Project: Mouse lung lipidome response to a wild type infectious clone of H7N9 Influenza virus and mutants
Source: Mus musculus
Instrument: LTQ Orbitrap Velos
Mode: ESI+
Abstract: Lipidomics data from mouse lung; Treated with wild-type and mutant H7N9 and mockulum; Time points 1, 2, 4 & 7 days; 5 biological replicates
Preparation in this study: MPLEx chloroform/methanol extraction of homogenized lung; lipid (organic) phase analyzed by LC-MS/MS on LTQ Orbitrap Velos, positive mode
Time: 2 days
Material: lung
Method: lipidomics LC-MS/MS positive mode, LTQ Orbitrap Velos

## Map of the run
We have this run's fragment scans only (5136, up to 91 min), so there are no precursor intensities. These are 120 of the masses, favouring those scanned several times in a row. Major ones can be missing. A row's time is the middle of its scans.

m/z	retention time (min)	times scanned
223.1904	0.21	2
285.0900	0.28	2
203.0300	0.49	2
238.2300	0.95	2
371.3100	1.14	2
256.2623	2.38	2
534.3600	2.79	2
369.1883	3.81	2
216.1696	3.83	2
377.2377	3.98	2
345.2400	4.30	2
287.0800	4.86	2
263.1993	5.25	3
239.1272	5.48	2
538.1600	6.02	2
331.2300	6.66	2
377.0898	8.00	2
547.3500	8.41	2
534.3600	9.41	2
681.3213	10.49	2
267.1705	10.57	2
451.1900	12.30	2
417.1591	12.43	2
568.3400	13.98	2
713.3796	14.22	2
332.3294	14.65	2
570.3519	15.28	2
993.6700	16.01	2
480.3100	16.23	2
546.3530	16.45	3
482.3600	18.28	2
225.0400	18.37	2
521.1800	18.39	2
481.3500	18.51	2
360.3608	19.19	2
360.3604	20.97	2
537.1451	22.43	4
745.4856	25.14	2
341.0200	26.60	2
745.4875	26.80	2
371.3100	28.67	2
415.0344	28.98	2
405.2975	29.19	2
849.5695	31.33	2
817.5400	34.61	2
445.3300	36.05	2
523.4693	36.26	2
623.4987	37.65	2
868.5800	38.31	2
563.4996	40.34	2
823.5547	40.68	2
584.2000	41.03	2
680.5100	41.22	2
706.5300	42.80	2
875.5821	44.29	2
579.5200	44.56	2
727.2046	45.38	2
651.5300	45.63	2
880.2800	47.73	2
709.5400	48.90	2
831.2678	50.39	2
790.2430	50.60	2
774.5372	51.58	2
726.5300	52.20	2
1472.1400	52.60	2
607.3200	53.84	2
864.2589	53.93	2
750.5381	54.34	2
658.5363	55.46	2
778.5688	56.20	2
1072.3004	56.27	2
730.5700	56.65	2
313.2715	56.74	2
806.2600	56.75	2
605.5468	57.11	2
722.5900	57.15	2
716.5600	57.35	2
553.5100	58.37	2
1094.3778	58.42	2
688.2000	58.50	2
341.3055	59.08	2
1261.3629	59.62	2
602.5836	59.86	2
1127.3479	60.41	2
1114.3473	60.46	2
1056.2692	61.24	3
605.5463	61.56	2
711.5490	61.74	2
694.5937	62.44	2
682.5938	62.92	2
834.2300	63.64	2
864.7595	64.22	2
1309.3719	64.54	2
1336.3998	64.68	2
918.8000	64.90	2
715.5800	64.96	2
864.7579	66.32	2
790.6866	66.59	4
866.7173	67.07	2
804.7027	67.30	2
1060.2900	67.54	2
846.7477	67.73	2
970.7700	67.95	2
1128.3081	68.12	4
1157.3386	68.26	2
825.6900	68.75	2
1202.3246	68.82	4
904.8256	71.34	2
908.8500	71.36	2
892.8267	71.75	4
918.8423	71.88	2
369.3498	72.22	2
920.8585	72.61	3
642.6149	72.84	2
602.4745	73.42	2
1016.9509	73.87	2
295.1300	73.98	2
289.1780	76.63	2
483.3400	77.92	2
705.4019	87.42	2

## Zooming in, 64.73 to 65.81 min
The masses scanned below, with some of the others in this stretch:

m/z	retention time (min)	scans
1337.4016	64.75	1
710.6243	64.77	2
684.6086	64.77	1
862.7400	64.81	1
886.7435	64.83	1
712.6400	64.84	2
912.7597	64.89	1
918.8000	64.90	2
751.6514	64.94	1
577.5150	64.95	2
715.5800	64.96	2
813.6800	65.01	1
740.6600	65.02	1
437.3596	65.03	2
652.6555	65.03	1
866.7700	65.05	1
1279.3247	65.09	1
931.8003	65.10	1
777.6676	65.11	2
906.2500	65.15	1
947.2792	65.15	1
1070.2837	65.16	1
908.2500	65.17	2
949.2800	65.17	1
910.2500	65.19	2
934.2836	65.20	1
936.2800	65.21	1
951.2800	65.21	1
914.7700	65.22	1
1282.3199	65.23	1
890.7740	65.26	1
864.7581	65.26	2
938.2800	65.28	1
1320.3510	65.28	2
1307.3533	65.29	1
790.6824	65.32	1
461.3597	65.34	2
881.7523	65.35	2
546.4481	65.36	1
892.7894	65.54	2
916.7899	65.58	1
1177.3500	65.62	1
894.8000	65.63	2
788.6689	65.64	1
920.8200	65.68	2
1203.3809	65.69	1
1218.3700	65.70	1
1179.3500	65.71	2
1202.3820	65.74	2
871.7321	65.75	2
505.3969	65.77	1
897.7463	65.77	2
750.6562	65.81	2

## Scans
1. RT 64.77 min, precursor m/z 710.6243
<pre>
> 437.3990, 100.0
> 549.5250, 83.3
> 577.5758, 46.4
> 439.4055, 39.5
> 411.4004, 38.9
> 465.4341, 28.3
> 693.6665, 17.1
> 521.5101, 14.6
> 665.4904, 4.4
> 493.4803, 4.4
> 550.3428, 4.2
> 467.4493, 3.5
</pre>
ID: The ion is C43H84NO6+. This scan alone may not settle the call.

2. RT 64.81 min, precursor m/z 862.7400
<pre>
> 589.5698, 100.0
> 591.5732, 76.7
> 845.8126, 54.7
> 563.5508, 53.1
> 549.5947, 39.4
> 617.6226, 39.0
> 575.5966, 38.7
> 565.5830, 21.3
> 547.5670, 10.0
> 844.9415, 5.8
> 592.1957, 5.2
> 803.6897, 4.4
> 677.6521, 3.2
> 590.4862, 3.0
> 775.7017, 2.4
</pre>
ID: Ion formula probably C53H100NO7+. This scan alone may not settle the call.

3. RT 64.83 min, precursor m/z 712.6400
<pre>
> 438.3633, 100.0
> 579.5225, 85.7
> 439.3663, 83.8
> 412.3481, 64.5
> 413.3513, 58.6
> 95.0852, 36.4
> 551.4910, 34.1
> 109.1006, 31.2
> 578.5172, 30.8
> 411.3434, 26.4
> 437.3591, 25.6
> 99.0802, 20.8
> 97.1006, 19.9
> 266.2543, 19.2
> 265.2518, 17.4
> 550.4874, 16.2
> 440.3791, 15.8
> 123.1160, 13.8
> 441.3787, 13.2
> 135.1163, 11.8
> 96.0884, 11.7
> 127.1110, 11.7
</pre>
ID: Ion formula probably C43H86NO6+.

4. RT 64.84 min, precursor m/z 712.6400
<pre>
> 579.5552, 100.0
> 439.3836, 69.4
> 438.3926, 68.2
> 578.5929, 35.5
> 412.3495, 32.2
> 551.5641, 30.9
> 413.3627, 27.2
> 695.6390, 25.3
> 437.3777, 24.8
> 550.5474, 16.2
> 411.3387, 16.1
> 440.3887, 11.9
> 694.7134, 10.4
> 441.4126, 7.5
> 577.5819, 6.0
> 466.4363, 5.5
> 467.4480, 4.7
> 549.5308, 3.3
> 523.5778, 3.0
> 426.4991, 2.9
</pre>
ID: Ion formula probably C43H86NO6+. This scan alone may not settle the call.

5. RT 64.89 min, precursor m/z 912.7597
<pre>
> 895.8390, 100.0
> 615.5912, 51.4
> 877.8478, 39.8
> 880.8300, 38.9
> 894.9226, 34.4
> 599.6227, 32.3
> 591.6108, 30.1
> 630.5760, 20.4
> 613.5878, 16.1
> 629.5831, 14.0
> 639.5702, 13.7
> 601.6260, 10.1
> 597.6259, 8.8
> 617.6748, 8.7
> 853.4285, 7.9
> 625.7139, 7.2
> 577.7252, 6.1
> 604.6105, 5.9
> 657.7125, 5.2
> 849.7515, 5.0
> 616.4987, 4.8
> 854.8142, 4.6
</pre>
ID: Ion formula probably C55H103NNaO7+. This ion alone may not settle the call.

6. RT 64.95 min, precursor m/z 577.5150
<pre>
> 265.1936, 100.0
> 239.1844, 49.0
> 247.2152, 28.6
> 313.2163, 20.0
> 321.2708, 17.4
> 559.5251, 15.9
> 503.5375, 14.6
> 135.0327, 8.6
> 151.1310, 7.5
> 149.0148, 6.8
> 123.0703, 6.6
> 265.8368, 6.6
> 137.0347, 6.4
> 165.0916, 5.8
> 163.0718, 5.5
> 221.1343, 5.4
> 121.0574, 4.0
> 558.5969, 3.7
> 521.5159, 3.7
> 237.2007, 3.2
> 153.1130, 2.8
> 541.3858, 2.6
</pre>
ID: Ion formula probably C37H69O4+. This scan alone may not settle the call.

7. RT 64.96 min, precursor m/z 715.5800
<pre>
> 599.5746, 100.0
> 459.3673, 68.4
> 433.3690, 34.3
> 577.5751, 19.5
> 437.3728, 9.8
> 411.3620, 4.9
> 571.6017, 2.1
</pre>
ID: C43H80NaO6+; most likely C43H80O6 as [M+Na]+. No structure assigned. This scan alone may not settle the call. Confidence 0.93.
Peaks:
599.5746 C41H75O2+
459.3673 C26H51O6+
437.3728 C29H50NaO+

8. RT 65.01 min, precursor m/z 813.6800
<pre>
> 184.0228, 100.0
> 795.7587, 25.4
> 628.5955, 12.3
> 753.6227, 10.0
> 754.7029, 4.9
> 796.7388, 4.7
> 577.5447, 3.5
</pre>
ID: Ion formula probably C47H94N2O6P+. This scan alone may not settle the call.

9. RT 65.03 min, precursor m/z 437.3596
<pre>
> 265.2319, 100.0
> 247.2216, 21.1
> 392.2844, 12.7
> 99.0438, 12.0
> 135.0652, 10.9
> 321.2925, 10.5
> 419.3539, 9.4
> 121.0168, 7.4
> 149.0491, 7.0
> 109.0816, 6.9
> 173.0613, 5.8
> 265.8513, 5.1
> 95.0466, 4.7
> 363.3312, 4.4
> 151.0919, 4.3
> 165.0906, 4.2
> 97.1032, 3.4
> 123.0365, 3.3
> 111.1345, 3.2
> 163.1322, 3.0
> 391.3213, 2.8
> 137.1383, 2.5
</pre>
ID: The ion is C27H49O4+. This scan alone may not settle the call. Some main peaks are unassigned, so the spectrum may be mixed.

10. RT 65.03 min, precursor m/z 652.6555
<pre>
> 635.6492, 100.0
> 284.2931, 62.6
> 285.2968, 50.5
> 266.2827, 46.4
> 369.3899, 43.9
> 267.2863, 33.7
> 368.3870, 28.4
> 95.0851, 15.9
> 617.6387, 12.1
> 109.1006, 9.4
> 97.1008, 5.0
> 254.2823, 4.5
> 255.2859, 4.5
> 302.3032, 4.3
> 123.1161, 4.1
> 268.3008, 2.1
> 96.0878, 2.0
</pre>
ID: The ion is C42H86NO3+. Some main peaks are unassigned, so the spectrum may be mixed.

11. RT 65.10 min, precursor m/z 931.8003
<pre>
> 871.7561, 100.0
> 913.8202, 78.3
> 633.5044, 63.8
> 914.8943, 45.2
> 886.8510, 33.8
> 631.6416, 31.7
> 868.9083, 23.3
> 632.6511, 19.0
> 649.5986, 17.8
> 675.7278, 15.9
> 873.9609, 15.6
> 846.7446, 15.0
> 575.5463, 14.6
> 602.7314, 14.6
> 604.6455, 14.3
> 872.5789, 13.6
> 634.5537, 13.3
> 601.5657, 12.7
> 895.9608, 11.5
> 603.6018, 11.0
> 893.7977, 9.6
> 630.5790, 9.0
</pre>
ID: Ion formula probably C57H107N2O7+. This ion alone may not settle the call.

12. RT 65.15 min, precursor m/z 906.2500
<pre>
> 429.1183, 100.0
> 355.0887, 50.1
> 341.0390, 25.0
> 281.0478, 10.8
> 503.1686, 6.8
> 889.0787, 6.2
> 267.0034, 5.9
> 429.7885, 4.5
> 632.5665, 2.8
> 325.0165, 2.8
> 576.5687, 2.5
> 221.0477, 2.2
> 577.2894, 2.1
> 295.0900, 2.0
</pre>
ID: Reads as siloxane background ion. This scan alone may not settle the call. Confidence 0.92.

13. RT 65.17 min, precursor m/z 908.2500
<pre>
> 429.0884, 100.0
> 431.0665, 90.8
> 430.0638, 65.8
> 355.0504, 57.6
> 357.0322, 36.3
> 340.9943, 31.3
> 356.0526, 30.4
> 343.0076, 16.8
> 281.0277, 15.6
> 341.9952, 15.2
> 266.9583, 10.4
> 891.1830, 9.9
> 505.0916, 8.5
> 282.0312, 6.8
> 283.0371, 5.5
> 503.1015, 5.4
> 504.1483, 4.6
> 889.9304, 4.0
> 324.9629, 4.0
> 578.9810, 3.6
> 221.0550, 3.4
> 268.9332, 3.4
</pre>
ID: Reads as siloxane background ion. This scan alone may not settle the call. Confidence 0.93.

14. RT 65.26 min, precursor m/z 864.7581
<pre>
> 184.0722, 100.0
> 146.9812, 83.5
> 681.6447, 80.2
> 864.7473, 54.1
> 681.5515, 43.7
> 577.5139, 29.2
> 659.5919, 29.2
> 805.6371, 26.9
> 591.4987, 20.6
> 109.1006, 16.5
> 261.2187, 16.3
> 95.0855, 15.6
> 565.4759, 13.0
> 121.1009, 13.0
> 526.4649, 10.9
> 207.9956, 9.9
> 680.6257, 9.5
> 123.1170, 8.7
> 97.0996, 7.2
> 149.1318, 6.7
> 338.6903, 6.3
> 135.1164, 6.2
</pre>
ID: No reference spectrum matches. No formula scored well. Small ions: 149.1318 C11H17+, 135.1164 C10H15+, 121.1009 C9H13+, 109.1006 C8H13+, 95.0855 C7H11+.

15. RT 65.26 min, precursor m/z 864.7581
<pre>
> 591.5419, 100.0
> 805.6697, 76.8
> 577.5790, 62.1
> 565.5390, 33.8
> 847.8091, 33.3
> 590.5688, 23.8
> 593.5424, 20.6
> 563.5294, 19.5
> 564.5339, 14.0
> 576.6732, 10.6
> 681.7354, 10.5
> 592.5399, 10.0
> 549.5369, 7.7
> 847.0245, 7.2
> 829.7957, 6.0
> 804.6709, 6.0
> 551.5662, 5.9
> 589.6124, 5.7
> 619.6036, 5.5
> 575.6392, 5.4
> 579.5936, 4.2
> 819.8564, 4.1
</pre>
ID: Ion formula probably C53H102NO7+. This ion alone may not settle the call.

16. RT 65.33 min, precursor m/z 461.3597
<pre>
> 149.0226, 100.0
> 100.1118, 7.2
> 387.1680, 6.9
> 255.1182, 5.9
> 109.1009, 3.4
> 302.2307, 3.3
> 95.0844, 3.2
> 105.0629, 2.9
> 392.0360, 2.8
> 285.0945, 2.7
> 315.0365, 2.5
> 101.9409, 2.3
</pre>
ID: C29H49O4+; most likely C29H48O4 as [M+H]+. No structure assigned. Confidence 0.91.
Peaks:
149.0226 C8H5O3+
Ranked candidates for C29H48O4 [M+H]+:
1-O-decyl 2-O-undecyl benzene-1,2-dicarboxylate, CCCCCCCCCCCOC(=O)c1ccccc1C(=O)OCCCCCCCCCC (0.16)
2-henicosoxycarbonylbenzoic acid, CCCCCCCCCCCCCCCCCCCCCOC(=O)c1ccccc1C(=O)O (0.10)
2-O-heptan-2-yl 1-O-tetradecyl benzene-1,2-dicarboxylate, CCCCCCCCCCCCCCOC(=O)c1ccccc1C(=O)OC(C)CCCCC (0.03)
not listed (0.71)

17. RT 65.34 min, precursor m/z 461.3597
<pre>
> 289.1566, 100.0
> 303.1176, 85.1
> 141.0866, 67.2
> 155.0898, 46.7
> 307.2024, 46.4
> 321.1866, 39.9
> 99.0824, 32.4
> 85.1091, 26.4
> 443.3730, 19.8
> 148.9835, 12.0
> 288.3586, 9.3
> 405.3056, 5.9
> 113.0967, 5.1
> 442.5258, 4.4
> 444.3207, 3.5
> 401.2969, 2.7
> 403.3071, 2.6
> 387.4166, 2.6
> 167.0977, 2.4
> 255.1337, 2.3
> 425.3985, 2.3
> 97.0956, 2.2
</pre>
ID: The ion is C29H49O4+. This scan alone may not settle the call. Some main peaks are unassigned, so the spectrum may be mixed.

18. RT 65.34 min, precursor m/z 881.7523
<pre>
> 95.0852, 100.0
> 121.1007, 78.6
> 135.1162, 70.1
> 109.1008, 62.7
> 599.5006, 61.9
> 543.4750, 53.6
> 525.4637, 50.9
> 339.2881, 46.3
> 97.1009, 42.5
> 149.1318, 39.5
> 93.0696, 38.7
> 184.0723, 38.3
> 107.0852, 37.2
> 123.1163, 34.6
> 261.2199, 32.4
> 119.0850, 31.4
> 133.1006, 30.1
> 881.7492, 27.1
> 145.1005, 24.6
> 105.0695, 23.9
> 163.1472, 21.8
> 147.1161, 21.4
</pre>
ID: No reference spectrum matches. No formula scored well. Small ions: 163.1472 C12H19+, 149.1318 C11H17+, 147.1161 C11H15+, 145.1005 C11H13+, 135.1162 C10H15+, 133.1006 C10H13+, 123.1163 C9H15+, 121.1007 C9H13+, 119.0850 C9H11+, 109.1008 C8H13+, 107.0852 C8H11+, 105.0695 C8H9+, 97.1009 C7H13+, 95.0852 C7H11+, 93.0696 C7H9+.

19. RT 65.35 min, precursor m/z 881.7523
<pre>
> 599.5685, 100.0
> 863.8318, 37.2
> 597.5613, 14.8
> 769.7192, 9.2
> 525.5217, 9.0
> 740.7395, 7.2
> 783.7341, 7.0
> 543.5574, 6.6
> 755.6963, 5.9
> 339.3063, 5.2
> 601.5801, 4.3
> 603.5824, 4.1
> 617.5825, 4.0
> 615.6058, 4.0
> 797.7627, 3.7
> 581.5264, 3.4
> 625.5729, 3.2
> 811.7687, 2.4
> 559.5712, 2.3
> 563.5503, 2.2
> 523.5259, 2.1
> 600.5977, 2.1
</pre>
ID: The ion is C57H101O6+. This scan alone may not settle the call. Some main peaks are unassigned, so the spectrum may be mixed.

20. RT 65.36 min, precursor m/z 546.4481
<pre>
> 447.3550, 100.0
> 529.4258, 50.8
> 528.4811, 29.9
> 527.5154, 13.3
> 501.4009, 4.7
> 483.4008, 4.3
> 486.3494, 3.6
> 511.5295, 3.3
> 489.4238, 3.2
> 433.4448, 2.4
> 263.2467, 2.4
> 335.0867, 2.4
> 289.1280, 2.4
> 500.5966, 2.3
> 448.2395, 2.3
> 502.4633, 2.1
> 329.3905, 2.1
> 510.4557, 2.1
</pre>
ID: Ion formula probably C34H60NO4+. This scan alone may not settle the call.

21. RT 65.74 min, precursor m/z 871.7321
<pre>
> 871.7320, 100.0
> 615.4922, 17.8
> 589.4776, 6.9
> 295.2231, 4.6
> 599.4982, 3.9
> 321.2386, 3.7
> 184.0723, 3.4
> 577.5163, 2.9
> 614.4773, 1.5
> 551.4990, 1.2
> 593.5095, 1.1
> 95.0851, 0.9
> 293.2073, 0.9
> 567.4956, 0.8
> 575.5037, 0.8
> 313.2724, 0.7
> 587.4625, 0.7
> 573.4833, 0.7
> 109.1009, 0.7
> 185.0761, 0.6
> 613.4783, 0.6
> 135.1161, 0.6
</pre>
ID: Ion formula probably C53H100NaO7+.
Peaks:
871.7320 C53H100NaO7+ precursor
615.4922 C37H68NaO5+
599.4982 C37H68NaO4+
587.4625 C35H64NaO5+
321.2386 C18H34NaO3+
313.2724 C19H37O3+
295.2231 C16H32NaO3+
293.2073 C16H30NaO3+
95.0851 C7H11+

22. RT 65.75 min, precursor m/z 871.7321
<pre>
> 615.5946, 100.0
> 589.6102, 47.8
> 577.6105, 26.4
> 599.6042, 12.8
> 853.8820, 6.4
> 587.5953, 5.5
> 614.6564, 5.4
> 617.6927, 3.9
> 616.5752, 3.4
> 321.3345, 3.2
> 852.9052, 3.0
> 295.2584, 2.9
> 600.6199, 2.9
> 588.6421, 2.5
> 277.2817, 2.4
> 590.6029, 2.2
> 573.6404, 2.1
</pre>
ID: Ion formula probably C53H100NaO7+. This scan alone may not settle the call.

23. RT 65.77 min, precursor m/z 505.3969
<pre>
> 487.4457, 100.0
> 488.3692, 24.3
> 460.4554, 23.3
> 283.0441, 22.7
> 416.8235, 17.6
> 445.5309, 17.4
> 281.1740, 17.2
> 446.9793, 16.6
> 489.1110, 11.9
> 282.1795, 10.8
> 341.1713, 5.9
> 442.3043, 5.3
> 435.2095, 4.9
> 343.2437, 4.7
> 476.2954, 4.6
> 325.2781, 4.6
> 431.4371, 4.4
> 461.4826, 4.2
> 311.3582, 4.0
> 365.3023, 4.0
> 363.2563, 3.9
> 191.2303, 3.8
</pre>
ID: Ion formula probably C30H53N2O4+. Some main peaks are unassigned, so the spectrum may be mixed.

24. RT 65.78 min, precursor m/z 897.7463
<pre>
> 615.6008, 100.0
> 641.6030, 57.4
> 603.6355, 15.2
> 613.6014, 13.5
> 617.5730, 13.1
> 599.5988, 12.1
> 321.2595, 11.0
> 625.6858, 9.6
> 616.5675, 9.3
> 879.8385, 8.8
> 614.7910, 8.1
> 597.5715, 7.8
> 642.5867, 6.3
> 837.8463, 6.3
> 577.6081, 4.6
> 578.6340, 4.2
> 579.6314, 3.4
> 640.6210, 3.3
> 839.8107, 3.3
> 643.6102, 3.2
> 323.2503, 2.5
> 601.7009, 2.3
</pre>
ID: Ion formula probably C55H102NaO7+.
Peaks:
641.6030 C40H81O5+
615.6008 C40H80NaO2+

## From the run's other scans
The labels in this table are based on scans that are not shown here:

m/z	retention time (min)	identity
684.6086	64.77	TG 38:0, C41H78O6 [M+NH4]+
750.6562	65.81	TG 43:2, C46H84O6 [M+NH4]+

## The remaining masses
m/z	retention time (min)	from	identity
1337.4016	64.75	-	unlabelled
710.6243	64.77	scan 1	probably C43H84NO6+
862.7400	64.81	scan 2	tentatively C53H100NO7+
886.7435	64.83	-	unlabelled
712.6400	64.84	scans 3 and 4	tentatively C43H86NO6+
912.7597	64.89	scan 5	tentatively C55H103NNaO7+
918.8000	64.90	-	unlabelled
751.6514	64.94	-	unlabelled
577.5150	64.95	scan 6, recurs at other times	tentatively C37H69O4+ (perhaps background, or a peak's tail)
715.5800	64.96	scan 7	probably C43H80O6 [M+Na]+
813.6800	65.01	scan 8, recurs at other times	tentatively C47H94N2O6P+ (perhaps background, or a peak's tail)
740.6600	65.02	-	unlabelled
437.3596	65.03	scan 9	probably C27H49O4+ (the spectrum may be mixed)
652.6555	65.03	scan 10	probably C42H86NO3+ (the spectrum may be mixed)
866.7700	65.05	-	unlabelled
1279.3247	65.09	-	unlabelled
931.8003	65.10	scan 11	tentatively C57H107N2O7+
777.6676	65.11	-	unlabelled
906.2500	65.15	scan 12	probably a siloxane background ion
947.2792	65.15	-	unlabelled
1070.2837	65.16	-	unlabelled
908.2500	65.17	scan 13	probably a siloxane background ion
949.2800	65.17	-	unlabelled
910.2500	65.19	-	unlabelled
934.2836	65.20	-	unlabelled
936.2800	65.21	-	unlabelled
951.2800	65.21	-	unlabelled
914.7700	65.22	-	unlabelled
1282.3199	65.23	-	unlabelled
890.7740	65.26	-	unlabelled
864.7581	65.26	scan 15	tentatively C53H102NO7+
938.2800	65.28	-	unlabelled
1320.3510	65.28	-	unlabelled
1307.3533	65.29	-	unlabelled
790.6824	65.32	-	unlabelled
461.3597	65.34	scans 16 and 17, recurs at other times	probably C29H48O4 [M+H]+ (perhaps background, or a peak's tail)
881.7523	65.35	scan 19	probably C57H101O6+ (the spectrum may be mixed)
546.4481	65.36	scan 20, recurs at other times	tentatively C34H60NO4+ (perhaps background, or a peak's tail)
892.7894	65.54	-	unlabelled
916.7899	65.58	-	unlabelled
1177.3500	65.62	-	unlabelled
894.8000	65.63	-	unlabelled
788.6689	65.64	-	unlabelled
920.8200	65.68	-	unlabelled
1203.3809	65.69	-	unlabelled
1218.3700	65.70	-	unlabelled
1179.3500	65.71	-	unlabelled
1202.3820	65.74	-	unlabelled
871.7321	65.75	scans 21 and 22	tentatively C53H100NaO7+
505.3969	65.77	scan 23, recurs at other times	tentatively C30H53N2O4+ (the spectrum may be mixed) (perhaps background, or a peak's tail)
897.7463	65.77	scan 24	tentatively C55H102NaO7+